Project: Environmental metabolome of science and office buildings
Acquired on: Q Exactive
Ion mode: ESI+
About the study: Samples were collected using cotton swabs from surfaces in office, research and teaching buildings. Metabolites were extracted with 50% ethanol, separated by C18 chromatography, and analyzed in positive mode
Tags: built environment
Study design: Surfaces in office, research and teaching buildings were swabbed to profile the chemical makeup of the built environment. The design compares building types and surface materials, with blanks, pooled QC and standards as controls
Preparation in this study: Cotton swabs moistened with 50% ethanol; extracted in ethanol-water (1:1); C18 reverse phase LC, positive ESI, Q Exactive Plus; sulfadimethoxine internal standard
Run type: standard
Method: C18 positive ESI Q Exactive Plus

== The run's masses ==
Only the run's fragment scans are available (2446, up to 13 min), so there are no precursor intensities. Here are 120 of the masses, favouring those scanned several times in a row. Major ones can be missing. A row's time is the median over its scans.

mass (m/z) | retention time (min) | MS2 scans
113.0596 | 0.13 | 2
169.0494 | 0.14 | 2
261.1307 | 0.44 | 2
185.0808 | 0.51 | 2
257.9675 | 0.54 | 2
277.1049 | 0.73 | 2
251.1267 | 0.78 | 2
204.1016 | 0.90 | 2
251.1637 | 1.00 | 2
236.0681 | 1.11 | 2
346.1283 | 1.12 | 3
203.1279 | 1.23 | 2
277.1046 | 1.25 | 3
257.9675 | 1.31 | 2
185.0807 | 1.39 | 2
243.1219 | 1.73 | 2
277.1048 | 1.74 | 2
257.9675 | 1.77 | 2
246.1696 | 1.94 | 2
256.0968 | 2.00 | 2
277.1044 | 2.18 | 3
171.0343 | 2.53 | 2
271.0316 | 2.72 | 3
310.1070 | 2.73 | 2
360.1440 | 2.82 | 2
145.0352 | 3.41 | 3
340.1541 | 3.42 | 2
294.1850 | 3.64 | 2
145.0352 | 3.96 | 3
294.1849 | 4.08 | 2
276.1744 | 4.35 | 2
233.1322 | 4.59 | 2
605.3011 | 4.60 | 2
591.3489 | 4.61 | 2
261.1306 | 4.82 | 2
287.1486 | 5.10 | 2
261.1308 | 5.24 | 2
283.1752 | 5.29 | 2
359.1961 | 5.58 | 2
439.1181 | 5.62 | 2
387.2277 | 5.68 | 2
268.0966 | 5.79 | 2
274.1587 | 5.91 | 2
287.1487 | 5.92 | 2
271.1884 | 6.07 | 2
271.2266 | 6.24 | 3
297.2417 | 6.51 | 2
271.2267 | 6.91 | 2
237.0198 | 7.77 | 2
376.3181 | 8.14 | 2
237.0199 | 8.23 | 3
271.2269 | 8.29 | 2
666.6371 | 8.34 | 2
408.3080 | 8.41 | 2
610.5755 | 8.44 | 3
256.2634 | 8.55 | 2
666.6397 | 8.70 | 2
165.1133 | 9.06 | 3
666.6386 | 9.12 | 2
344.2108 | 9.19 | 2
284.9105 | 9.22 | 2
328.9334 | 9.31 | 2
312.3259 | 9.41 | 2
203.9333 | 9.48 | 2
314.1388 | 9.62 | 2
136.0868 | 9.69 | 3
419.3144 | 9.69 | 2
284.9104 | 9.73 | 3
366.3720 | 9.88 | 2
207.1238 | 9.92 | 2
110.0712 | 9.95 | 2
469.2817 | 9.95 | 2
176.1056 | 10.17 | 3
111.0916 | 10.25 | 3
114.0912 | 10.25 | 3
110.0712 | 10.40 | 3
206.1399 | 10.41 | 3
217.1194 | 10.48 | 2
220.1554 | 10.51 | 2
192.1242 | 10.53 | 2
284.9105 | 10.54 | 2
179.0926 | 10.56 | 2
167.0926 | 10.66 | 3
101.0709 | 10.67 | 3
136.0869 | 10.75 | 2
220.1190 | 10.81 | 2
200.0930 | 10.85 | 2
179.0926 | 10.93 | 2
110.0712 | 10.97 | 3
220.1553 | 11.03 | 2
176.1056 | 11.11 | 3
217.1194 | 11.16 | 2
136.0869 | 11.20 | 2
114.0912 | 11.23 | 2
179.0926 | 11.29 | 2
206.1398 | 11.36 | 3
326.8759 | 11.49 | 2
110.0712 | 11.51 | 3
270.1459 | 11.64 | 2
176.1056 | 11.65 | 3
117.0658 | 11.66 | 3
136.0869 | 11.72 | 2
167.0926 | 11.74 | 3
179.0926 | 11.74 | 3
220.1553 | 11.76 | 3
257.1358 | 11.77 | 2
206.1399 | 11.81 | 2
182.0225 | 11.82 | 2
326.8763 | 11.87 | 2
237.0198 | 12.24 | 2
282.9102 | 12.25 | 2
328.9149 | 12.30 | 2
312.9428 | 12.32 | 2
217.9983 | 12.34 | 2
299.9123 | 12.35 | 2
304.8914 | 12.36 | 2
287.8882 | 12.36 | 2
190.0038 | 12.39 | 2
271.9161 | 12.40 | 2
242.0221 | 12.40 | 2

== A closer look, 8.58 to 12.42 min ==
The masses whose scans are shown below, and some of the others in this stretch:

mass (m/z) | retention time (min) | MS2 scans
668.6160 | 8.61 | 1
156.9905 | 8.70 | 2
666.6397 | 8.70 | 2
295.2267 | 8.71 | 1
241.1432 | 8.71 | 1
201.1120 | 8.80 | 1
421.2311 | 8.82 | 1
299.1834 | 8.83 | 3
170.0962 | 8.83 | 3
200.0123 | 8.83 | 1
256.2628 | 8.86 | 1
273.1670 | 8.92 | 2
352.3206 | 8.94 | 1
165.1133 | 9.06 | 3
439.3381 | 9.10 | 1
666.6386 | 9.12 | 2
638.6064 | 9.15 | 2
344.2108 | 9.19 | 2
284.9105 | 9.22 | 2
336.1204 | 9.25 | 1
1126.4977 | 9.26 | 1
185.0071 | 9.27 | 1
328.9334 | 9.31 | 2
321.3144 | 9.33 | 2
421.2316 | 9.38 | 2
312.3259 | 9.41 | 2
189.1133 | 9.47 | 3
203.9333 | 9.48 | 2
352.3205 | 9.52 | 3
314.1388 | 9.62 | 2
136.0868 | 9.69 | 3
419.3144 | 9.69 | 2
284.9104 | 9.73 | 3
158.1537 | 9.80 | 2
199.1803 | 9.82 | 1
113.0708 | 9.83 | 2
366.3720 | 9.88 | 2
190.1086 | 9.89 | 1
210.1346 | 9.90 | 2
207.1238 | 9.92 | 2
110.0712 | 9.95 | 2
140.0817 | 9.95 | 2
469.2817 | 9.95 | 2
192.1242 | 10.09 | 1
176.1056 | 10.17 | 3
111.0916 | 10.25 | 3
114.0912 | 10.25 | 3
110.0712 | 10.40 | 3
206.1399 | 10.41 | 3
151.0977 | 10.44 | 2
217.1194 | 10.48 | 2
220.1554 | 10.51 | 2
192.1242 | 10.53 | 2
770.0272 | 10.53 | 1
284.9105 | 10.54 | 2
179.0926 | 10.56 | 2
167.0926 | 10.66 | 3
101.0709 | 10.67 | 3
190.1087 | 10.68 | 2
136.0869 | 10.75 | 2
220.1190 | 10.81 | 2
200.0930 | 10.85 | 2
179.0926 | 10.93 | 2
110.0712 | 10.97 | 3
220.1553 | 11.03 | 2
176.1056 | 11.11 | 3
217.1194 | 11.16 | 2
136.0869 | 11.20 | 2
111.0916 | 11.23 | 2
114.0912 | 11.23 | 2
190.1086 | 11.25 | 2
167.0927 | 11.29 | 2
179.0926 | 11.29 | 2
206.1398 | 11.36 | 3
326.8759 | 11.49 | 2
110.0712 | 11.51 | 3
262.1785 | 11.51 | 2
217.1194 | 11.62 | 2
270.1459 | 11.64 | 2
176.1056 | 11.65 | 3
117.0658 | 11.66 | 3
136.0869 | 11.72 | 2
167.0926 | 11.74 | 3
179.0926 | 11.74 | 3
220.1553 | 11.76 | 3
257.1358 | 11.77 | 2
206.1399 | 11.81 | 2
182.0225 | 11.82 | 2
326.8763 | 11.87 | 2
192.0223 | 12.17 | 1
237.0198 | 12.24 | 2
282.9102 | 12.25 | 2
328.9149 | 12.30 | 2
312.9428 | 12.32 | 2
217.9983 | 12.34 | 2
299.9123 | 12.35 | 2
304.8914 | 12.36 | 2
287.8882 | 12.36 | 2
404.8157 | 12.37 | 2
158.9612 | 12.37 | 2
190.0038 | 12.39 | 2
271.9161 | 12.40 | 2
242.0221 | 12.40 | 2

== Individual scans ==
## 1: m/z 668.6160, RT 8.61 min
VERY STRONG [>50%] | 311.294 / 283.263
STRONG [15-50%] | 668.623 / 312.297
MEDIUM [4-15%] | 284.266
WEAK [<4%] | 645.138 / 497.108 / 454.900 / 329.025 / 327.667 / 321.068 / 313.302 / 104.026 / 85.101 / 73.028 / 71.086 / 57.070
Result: Best ion formula, uncertain: C41H82NO5+.
Peak formulas, by exact mass:
283.263 = C18H35O2+
311.294 = C20H39O2+
668.623 = C41H82NO5+ precursor

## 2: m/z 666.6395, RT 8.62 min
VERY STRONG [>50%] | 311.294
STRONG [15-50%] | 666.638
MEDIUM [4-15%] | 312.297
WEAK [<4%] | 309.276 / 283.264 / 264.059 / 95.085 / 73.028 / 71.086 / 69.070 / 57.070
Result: Best ion formula, uncertain: C42H84NO4+.
Peak formulas, by exact mass:
311.294 = C20H39O2+
666.638 = C42H84NO4+ precursor

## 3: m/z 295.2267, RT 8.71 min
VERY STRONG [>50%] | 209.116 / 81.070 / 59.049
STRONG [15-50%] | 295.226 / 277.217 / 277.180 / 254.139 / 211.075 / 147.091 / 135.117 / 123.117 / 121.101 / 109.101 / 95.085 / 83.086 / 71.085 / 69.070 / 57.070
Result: Ion formula C18H31O3+; adduct and structure open.
Peak formulas, by exact mass:
57.070 = C4H9+
59.049 = C3H7O+
69.070 = C5H9+
71.085 = C5H11+
81.070 = C6H9+
83.086 = C6H11+
95.085 = C7H11+
109.101 = C8H13+
121.101 = C9H13+
123.117 = C9H15+
135.117 = C10H15+
209.116 = C12H17O3+ (loss of C6H14)
277.217 = C18H29O2+ (loss of H2O)
295.226 = C18H31O3+ precursor

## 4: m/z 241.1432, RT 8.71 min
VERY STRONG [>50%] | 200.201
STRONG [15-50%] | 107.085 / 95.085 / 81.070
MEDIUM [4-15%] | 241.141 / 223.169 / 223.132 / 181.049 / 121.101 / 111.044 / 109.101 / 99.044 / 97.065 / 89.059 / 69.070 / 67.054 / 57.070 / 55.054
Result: Ion formula C13H21O4+; adduct and structure open.
Peak formulas, by exact mass:
55.054 = C4H7+
57.070 = C4H9+
67.054 = C5H7+
69.070 = C5H9+
81.070 = C6H9+
89.059 = C4H9O2+
95.085 = C7H11+
97.065 = C6H9O+
99.044 = C5H7O2+
107.085 = C8H11+
109.101 = C8H13+
111.044 = C6H7O2+
121.101 = C9H13+
223.132 = C13H19O3+ (loss of H2O)
241.141 = C13H21O4+ precursor

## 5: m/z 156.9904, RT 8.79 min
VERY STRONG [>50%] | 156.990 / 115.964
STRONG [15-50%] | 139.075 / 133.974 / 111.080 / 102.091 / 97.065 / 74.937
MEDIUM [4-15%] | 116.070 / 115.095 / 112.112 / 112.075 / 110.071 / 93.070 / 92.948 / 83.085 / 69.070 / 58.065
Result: Reads as inorganic or metal-containing ion. A better scan would help confirm this.

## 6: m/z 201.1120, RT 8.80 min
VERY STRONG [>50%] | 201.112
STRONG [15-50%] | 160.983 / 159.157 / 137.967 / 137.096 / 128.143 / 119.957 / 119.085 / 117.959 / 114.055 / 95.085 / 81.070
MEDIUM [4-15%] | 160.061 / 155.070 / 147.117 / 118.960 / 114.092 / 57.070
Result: Best ion formula, uncertain: C10H17O4+. This spectrum alone may not be enough to confirm it.

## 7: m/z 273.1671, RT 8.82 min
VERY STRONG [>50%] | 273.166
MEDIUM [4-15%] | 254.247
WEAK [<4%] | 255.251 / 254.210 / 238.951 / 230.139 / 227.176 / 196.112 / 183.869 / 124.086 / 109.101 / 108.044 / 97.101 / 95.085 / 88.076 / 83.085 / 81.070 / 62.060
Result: Low-mass fragments fit 124.086 C6H10N3+, 109.101 C8H13+, 108.044 C6H6NO+, 97.101 C7H13+, 95.085 C7H11+, 88.076 C4H10NO+, 83.085 C6H11+, 81.070 C6H9+, 62.060 C2H8NO+.

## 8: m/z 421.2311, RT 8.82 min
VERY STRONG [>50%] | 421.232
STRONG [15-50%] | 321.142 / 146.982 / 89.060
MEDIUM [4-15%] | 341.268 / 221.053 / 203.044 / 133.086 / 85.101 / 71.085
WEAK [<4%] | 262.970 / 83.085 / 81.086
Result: [M+Na]+ of C18H39O7P, probably Tri(butoxyethyl)phosphate, CCCCOCCOP(=O)(OCCOCCCC)OCCOCCCC. Class: Organic phosphoric acids and derivatives.
Peak formulas, by exact mass:
71.085 = C5H11+
83.085 = C6H11+
85.101 = C6H13+
89.060 = C4H9O2+
133.086 = C6H13O3+
146.982 = C2H5NaO4P+
203.044 = C6H13NaO4P+
321.142 = C12H27NaO6P+
421.232 = C18H39NaO7P+ precursor
Possible structures for C18H39O7P [M+Na]+ (probability):
Tri(butoxyethyl)phosphate, CCCCOCCOP(=O)(OCCOCCCC)OCCOCCCC 0.87
none of these 0.13

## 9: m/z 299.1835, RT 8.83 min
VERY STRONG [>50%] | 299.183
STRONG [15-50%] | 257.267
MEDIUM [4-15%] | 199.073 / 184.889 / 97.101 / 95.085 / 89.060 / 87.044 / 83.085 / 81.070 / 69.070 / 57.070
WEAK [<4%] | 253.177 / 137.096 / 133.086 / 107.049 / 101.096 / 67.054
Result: Best ion formula, uncertain: C14H28NaO5+. A better scan would help confirm this.
Peak formulas, by exact mass:
57.070 = C4H9+
67.054 = C5H7+
69.070 = C5H9+
81.070 = C6H9+
83.085 = C6H11+
87.044 = C4H7O2+
89.060 = C4H9O2+
95.085 = C7H11+
97.101 = C7H13+
101.096 = C6H13O+
107.049 = C7H7O+
133.086 = C6H13O3+
137.096 = C9H13O+
253.177 = C13H26NaO3+ (loss of CH2O2)
299.183 = C14H28NaO5+ precursor
Possible structures for C14H28O5 [M+Na]+ (probability):
2,3,14-trihydroxytetradecanoic acid, O=C(O)C(O)C(O)CCCCCCCCCCCO 0.12
none of these 0.88

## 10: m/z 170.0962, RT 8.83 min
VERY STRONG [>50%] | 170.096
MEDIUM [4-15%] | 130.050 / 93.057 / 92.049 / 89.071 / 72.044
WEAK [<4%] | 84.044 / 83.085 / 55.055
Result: Ion formula C12H12N+; adduct and structure open. Possibly formed in the source.

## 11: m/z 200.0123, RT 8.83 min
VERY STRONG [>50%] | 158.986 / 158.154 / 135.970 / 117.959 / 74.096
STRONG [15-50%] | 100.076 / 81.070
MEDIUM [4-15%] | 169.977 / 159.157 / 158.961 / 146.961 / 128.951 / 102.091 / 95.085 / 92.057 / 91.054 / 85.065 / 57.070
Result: Low-mass fragments fit 91.054 C7H7+.

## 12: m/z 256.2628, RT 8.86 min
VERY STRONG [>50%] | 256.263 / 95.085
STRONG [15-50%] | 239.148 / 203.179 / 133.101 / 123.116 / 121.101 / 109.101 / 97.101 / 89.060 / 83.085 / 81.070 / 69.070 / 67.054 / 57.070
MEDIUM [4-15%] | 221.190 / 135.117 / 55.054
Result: Ion C16H34NO+, likely [M+H]+ of C16H33NO; structure open.
Peak formulas, by exact mass:
55.054 = C4H7+
57.070 = C4H9+
67.054 = C5H7+
69.070 = C5H9+
81.070 = C6H9+
83.085 = C6H11+
95.085 = C7H11+
97.101 = C7H13+
109.101 = C8H13+
121.101 = C9H13+
123.116 = C9H15+
135.117 = C10H15+
256.263 = C16H34NO+ precursor

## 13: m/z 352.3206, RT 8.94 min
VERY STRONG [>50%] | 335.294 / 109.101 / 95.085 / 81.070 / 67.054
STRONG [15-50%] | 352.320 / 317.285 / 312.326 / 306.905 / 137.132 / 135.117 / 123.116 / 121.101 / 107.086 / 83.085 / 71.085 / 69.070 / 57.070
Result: Ion formula C22H42NO2+; adduct and structure open.
Peak formulas, by exact mass:
57.070 = C4H9+
67.054 = C5H7+
69.070 = C5H9+
71.085 = C5H11+
81.070 = C6H9+
83.085 = C6H11+
95.085 = C7H11+
107.086 = C8H11+
109.101 = C8H13+
121.101 = C9H13+
123.116 = C9H15+
135.117 = C10H15+
137.132 = C10H17+
317.285 = C22H37O+ (loss of H2O + NH3)
335.294 = C22H39O2+ (loss of NH3)
352.320 = C22H42NO2+ precursor

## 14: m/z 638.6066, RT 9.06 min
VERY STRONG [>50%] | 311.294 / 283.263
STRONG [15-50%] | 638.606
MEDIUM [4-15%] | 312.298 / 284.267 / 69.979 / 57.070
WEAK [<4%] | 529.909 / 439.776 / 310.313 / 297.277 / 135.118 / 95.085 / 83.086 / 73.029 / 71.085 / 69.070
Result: Ion formula C40H80NO4+; adduct and structure open.
Peak formulas, by exact mass:
57.070 = C4H9+
283.263 = C18H35O2+
311.294 = C20H39O2+
638.606 = C40H80NO4+ precursor

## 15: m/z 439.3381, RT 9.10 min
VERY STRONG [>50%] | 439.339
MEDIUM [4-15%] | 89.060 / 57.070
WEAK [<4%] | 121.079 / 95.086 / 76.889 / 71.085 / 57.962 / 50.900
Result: Ion C24H48NaO5+, likely [M+Na]+ of C24H48O5; structure open. This ion alone may not settle the call.
Peak formulas, by exact mass:
57.070 = C4H9+
71.085 = C5H11+
95.086 = C7H11+
439.339 = C24H48NaO5+ precursor

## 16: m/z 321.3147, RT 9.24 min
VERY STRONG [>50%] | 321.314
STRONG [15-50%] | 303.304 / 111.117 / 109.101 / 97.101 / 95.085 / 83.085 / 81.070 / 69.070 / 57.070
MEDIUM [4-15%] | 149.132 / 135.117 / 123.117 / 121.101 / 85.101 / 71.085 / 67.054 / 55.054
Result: Ion formula C22H41O+; adduct and structure open. Class: Fatty Acyls.
Peak formulas, by exact mass:
55.054 = C4H7+
57.070 = C4H9+
67.054 = C5H7+
69.070 = C5H9+
71.085 = C5H11+
81.070 = C6H9+
83.085 = C6H11+
85.101 = C6H13+
95.085 = C7H11+
97.101 = C7H13+
109.101 = C8H13+
111.117 = C8H15+
121.101 = C9H13+
123.117 = C9H15+
135.117 = C10H15+
149.132 = C11H17+
303.304 = C22H39+ (loss of H2O)
321.314 = C22H41O+ precursor

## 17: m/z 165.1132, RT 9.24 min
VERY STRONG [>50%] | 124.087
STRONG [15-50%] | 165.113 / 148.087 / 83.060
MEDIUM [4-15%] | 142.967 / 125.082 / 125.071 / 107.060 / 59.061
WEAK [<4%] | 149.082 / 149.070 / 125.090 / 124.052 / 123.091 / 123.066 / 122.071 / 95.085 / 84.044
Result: Ion formula C8H13N4+; adduct and structure open.
Peak formulas, by exact mass:
59.061 = C2H7N2+
83.060 = C4H7N2+ (loss of C4H6N2)
107.060 = C6H7N2+ (loss of C2H6N2)
124.087 = C6H10N3+ (loss of C2H3N)
125.082 = C5H9N4+ (loss of C3H4)
148.087 = C8H10N3+ (loss of NH3)
165.113 = C8H13N4+ precursor

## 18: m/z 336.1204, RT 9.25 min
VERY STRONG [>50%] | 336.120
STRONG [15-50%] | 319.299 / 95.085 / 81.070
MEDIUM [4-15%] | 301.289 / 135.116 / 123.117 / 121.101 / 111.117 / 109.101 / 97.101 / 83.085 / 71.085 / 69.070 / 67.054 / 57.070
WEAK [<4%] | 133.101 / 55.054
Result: Low-mass fragments fit 135.116 C10H15+, 133.101 C10H13+, 123.117 C9H15+, 121.101 C9H13+, 111.117 C8H15+, 109.101 C8H13+, 97.101 C7H13+, 95.085 C7H11+, 83.085 C6H11+, 81.070 C6H9+, 71.085 C5H11+, 69.070 C5H9+, 67.054 C5H7+, 57.070 C4H9+, 55.054 C4H7+.

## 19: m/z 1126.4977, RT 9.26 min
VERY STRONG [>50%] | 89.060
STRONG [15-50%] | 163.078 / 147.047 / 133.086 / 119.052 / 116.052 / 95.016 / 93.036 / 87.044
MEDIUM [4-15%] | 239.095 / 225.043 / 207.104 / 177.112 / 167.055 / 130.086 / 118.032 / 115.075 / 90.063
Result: Low-mass fragments fit 133.086 C6H13O3+, 130.086 C6H12NO2+, 115.075 C6H11O2+, 89.060 C4H9O2+, 87.044 C4H7O2+.

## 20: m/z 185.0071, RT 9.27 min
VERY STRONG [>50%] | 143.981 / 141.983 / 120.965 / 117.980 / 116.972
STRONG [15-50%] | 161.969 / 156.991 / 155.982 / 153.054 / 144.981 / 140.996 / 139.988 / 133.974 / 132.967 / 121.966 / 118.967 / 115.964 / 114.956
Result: Reads as inorganic or metal-containing ion.

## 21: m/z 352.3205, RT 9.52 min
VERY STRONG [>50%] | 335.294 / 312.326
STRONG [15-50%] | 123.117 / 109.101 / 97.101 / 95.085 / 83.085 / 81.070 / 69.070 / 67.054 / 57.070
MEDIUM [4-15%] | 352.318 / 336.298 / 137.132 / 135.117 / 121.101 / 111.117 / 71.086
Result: Ion formula C22H42NO2+; adduct and structure open.
Peak formulas, by exact mass:
57.070 = C4H9+
67.054 = C5H7+
69.070 = C5H9+
71.086 = C5H11+
81.070 = C6H9+
83.085 = C6H11+
95.085 = C7H11+
97.101 = C7H13+
109.101 = C8H13+
111.117 = C8H15+
121.101 = C9H13+
123.117 = C9H15+
135.117 = C10H15+
137.132 = C10H17+
335.294 = C22H39O2+ (loss of NH3)
352.318 = C22H42NO2+ precursor

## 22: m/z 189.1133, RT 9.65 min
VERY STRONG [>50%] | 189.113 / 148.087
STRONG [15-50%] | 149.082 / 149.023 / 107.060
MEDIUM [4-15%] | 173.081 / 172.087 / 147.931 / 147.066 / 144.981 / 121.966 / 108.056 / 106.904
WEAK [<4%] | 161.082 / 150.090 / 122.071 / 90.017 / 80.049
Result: Ion formula C10H13N4+; adduct and structure open.
Peak formulas, by exact mass:
80.049 = C5H6N+
107.060 = C6H7N2+ (loss of C4H6N2)
108.056 = C5H6N3+ (loss of C5H7N)
122.071 = C6H8N3+ (loss of C4H5N)
147.066 = C7H7N4+ (loss of C3H6)
148.087 = C8H10N3+ (loss of C2H3N)
149.082 = C7H9N4+ (loss of C3H4)
161.082 = C8H9N4+ (loss of C2H4)
172.087 = C10H10N3+ (loss of NH3)
173.081 = C9H9N4+ (loss of CH4)
189.113 = C10H13N4+ precursor

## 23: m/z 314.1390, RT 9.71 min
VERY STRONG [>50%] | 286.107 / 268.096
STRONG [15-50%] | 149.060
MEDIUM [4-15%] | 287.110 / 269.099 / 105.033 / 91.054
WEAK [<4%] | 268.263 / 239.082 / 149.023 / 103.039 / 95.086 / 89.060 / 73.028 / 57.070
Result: Likely Coumarin 314, CCOC(=O)c1cc2cc3c4c(c2oc1=O)CCCN4CCC3 or a close isomer (C18H19NO4, [M+H]+).
Peak formulas, by exact mass:
91.054 = C7H7+
105.033 = C7H5O+
149.060 = C9H9O2+
268.096 = C16H14NO3+ (loss of C2H6O)
286.107 = C16H16NO4+ (loss of C2H4)
Possible structures for C18H19NO4 [M+H]+ (probability):
Coumarin 314, CCOC(=O)c1cc2cc3c4c(c2oc1=O)CCCN4CCC3 0.48
none of these 0.52

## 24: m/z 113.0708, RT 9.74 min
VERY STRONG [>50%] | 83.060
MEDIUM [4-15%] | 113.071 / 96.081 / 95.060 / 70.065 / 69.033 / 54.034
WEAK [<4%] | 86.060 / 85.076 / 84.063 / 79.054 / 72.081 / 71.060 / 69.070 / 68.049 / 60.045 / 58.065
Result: Ion formula C5H9N2O+; adduct and structure open.
Peak formulas, by exact mass:
54.034 = C3H4N+ (loss of C2H5NO)
69.033 = C4H5O+ (loss of CH4N2)
70.065 = C4H8N+ (loss of HNCO)
83.060 = C4H7N2+ (loss of CH2O)
95.060 = C5H7N2+ (loss of H2O)
113.071 = C5H9N2O+ precursor

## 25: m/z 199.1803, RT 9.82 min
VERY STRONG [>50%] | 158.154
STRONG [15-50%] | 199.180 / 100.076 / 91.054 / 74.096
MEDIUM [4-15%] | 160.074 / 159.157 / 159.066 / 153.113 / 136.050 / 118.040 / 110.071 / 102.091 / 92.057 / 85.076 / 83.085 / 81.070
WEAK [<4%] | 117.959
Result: Ion formula C11H23N2O+; adduct and structure open.
Peak formulas, by exact mass:
74.096 = C4H12N+
81.070 = C6H9+
83.085 = C6H11+
85.076 = C4H9N2+
91.054 = C7H7+
100.076 = C5H10NO+ (loss of C6H13N)
102.091 = C5H12NO+ (loss of C6H11N)
158.154 = C9H20NO+ (loss of C2H3N)
199.180 = C11H23N2O+ precursor

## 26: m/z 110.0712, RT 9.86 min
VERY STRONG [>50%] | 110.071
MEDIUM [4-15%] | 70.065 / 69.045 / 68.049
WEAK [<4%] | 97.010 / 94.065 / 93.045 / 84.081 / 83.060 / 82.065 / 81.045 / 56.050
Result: Ion formula C5H8N3+; adduct and structure open.
Peak formulas, by exact mass:
56.050 = C3H6N+ (loss of C2H2N2)
68.049 = C4H6N+ (loss of CH2N2)
69.045 = C3H5N2+ (loss of C2H3N)
70.065 = C4H8N+ (loss of CN2)
81.045 = C4H5N2+ (loss of CH3N)
83.060 = C4H7N2+ (loss of HCN)
93.045 = C5H5N2+ (loss of NH3)
110.071 = C5H8N3+ precursor

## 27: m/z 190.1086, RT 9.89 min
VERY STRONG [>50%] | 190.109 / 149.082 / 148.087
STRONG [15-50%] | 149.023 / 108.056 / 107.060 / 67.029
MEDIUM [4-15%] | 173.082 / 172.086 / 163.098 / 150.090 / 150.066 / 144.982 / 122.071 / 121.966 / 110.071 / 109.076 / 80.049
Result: Ion formula C9H12N5+; adduct and structure open.
Peak formulas, by exact mass:
67.029 = C3H3N2+
80.049 = C5H6N+
107.060 = C6H7N2+ (loss of C3H5N3)
108.056 = C5H6N3+ (loss of C4H6N2)
109.076 = C6H9N2+ (loss of C3H3N3)
110.071 = C5H8N3+ (loss of C4H4N2)
122.071 = C6H8N3+ (loss of C3H4N2)
148.087 = C8H10N3+ (loss of CH2N2)
149.082 = C7H9N4+ (loss of C2H3N)
150.090 = C7H10N4+•
163.098 = C8H11N4+ (loss of HCN)
173.082 = C9H9N4+ (loss of NH3)
190.109 = C9H12N5+ precursor

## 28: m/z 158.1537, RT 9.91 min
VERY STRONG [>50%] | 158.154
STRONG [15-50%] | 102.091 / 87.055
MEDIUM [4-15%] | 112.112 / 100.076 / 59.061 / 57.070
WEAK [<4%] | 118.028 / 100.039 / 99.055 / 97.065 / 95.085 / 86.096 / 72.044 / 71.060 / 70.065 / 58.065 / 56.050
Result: Ion C9H20NO+, likely [M+H]+ of C9H19NO; structure open.
Peak formulas, by exact mass:
56.050 = C3H6N+
57.070 = C4H9+
58.065 = C3H8N+
70.065 = C4H8N+ (loss of C5H12O)
72.044 = C3H6NO+ (loss of C6H14)
86.096 = C5H12N+ (loss of C4H8O)
95.085 = C7H11+
100.076 = C5H10NO+ (loss of C4H10)
102.091 = C5H12NO+ (loss of C4H8)
112.112 = C7H14N+ (loss of C2H6O)
158.154 = C9H20NO+ precursor

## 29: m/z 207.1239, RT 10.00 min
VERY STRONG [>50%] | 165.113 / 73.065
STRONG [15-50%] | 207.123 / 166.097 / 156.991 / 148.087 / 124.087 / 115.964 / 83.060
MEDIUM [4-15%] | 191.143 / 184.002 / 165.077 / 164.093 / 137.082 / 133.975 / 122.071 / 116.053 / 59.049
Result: Best ion formula, uncertain: C10H15N4O+.
Peak formulas, by exact mass:
59.049 = C3H7O+
73.065 = C4H9O+
83.060 = C4H7N2+
122.071 = C6H8N3+ (loss of C4H7NO)
124.087 = C6H10N3+ (loss of C4H5NO)
137.082 = C6H9N4+ (loss of C4H6O)
148.087 = C8H10N3+ (loss of C2H5NO)
165.077 = C7H9N4O+ (loss of C3H6)
165.113 = C8H13N4+ (loss of C2H2O)
166.097 = C8H12N3O+ (loss of C2H3N)
207.123 = C10H15N4O+ precursor

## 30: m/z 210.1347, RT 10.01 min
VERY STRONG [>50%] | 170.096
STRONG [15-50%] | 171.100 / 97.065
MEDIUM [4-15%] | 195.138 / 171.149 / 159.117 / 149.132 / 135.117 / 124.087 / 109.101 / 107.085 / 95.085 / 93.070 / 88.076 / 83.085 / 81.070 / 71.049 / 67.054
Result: Best ion formula, uncertain: C9H16N5O+. This ion alone may not settle the call. Some main peaks are unassigned, so the spectrum may be mixed.

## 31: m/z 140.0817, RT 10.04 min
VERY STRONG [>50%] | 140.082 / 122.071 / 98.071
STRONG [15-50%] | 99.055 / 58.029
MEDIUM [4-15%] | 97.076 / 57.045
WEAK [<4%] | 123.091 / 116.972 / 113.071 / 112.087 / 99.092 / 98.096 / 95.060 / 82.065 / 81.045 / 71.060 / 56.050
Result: Ion formula C6H10N3O+; adduct and structure open.
Peak formulas, by exact mass:
57.045 = C2H5N2+ (loss of C4H5NO)
58.029 = C2H4NO+ (loss of C4H6N2)
97.076 = C5H9N2+ (loss of HNCO)
98.071 = C4H8N3+ (loss of C2H2O)
99.055 = C4H7N2O+ (loss of C2H3N)
122.071 = C6H8N3+ (loss of H2O)
140.082 = C6H10N3O+ precursor

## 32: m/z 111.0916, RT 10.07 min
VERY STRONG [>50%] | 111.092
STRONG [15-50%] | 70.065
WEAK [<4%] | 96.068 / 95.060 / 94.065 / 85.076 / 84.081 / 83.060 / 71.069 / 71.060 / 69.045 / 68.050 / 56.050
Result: Ion formula C6H11N2+; adduct and structure open.
Peak formulas, by exact mass:
56.050 = C3H6N+ (loss of C3H5N)
68.050 = C4H6N+ (loss of C2H5N)
69.045 = C3H5N2+ (loss of C3H6)
70.065 = C4H8N+ (loss of C2H3N)
71.060 = C3H7N2+ (loss of C3H4)
83.060 = C4H7N2+ (loss of C2H4)
84.081 = C5H10N+ (loss of HCN)
85.076 = C4H9N2+ (loss of C2H2)
94.065 = C6H8N+ (loss of NH3)
95.060 = C5H7N2+ (loss of CH4)
111.092 = C6H11N2+ precursor

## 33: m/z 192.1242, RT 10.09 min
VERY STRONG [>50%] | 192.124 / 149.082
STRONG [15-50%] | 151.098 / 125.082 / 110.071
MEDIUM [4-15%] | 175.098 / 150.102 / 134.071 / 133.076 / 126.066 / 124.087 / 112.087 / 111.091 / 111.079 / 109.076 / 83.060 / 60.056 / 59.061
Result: Ion formula C9H14N5+; adduct and structure open.
Peak formulas, by exact mass:
59.061 = C2H7N2+
83.060 = C4H7N2+
109.076 = C6H9N2+ (loss of C3H5N3)
110.071 = C5H8N3+ (loss of C4H6N2)
111.091 = C6H11N2+ (loss of C3H3N3)
112.087 = C5H10N3+ (loss of C4H4N2)
124.087 = C6H10N3+ (loss of C3H4N2)
125.082 = C5H9N4+ (loss of C4H5N)
133.076 = C8H9N2+ (loss of CH5N3)
134.071 = C7H8N3+ (loss of C2H6N2)
149.082 = C7H9N4+ (loss of C2H5N)
150.102 = C8H12N3+ (loss of CH2N2)
151.098 = C7H11N4+ (loss of C2H3N)
175.098 = C9H11N4+ (loss of NH3)
192.124 = C9H14N5+ precursor

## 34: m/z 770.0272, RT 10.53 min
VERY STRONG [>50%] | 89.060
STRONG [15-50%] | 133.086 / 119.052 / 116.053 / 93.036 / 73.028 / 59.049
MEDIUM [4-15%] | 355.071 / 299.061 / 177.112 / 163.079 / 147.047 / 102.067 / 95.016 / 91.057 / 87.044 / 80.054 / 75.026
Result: Low-mass fragments fit 133.086 C6H13O3+, 89.060 C4H9O2+, 87.044 C4H7O2+, 73.028 C3H5O2+, 59.049 C3H7O+.

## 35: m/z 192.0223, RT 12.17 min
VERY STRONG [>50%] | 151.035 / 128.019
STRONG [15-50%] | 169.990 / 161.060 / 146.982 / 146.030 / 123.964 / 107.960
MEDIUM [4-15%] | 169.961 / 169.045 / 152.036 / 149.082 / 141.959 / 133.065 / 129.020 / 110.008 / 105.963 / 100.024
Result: Unassigned.

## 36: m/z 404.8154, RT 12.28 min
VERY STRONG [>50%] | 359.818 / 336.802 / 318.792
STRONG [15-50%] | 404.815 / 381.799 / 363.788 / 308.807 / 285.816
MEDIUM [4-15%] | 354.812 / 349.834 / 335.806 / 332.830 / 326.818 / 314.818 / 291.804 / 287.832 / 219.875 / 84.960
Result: Reads as inorganic or metal-containing ion.

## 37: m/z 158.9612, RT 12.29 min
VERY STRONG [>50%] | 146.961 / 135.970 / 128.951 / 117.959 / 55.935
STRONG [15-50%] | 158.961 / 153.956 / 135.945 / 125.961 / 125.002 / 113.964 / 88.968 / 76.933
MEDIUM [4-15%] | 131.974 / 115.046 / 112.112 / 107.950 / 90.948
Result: Reads as inorganic or metal-containing ion.

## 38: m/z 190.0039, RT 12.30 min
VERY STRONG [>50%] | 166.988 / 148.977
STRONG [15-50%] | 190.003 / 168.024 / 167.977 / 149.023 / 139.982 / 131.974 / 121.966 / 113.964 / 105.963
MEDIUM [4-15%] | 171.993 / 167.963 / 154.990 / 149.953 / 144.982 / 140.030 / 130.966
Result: Reads as inorganic or metal-containing ion.

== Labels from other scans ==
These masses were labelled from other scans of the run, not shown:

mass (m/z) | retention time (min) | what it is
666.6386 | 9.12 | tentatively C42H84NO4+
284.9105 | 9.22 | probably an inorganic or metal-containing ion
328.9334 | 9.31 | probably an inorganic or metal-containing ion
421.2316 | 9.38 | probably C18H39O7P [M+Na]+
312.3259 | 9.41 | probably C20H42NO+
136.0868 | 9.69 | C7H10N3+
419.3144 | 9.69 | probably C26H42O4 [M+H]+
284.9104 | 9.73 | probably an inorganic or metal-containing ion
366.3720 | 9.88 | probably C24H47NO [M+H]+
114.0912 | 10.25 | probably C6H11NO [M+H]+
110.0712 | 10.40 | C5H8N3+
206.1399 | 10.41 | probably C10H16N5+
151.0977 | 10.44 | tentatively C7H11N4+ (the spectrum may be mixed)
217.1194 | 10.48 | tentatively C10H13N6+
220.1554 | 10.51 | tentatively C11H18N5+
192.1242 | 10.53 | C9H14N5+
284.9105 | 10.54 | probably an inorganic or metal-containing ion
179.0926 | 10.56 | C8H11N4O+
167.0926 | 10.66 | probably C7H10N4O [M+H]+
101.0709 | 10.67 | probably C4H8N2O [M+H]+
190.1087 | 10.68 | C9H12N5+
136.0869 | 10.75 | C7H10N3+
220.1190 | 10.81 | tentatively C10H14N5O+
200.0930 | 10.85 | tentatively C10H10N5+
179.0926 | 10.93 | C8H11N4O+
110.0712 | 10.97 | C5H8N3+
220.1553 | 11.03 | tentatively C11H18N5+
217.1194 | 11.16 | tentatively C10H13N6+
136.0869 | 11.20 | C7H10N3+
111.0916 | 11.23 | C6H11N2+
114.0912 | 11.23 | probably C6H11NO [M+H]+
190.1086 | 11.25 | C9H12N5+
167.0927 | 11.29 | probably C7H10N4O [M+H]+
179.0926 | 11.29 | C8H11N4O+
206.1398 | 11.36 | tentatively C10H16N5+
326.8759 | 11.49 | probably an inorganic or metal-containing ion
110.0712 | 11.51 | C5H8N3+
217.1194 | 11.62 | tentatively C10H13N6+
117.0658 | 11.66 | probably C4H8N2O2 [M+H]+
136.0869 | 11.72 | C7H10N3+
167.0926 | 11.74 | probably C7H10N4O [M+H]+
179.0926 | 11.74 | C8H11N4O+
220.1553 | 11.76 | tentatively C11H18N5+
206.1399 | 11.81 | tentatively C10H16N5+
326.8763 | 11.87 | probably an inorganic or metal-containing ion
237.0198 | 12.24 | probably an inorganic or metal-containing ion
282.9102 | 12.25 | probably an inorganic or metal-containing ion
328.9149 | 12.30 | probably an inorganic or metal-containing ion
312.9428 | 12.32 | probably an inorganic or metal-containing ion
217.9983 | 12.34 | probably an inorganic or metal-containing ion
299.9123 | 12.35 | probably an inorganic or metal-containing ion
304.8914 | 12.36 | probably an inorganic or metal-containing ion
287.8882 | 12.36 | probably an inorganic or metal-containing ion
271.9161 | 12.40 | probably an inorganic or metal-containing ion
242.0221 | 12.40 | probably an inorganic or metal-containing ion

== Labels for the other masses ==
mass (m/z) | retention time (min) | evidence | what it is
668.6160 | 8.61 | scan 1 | tentatively C41H82NO5+
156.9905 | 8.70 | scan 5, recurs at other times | probably an inorganic or metal-containing ion (perhaps background, or a peak's tail)
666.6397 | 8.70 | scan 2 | tentatively C42H84NO4+
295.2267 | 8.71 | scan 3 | C18H31O3+
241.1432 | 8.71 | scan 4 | C13H21O4+
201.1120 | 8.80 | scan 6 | tentatively C10H17O4+
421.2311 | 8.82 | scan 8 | likely Tri(butoxyethyl)phosphate, C18H39O7P [M+Na]+, usually a lab contaminant
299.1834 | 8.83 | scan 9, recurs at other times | tentatively C14H28NaO5+ (perhaps background, or a peak's tail)
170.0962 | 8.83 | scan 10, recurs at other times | probably C12H12N+ (perhaps background, or a peak's tail)
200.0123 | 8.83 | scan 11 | unassigned
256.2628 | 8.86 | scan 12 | probably C16H33NO [M+H]+
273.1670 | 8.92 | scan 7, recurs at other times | unassigned (perhaps background, or a peak's tail)
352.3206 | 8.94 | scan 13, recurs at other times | C22H42NO2+ (perhaps background, or a peak's tail)
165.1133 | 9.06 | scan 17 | C8H13N4+
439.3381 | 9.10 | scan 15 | probably C24H48O5 [M+Na]+
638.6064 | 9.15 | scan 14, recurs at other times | C40H80NO4+ (perhaps background, or a peak's tail)
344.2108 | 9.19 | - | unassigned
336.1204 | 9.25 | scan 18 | unassigned
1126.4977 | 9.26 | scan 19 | unassigned
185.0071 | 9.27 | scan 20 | probably an inorganic or metal-containing ion
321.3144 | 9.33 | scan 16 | C22H41O+
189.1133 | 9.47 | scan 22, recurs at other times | C10H13N4+ (perhaps background, or a peak's tail)
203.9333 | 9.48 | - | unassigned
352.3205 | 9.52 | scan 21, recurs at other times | C22H42NO2+ (perhaps background, or a peak's tail)
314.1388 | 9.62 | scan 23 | likely Coumarin 314 or an isomer, C18H19NO4 [M+H]+, usually a lab contaminant
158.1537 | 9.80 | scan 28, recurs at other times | probably C9H19NO [M+H]+ (perhaps background, or a peak's tail)
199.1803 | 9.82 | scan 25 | C11H23N2O+
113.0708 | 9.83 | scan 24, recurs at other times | C5H9N2O+ (perhaps background, or a peak's tail)
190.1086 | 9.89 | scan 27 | C9H12N5+
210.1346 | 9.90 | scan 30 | tentatively C9H16N5O+ (the spectrum may be mixed)
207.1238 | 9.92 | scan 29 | tentatively C10H15N4O+
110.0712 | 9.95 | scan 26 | C5H8N3+
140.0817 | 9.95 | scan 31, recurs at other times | C6H10N3O+ (perhaps background, or a peak's tail)
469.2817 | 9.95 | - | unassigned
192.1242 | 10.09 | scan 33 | C9H14N5+
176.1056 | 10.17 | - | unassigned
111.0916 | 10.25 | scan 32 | C6H11N2+
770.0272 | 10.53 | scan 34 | unassigned
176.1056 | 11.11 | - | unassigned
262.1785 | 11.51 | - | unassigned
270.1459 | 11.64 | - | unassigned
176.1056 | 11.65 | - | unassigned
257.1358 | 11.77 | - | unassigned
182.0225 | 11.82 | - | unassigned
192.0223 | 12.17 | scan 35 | unassigned
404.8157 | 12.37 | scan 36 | probably an inorganic or metal-containing ion
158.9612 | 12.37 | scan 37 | probably an inorganic or metal-containing ion
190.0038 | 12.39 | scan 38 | probably an inorganic or metal-containing ion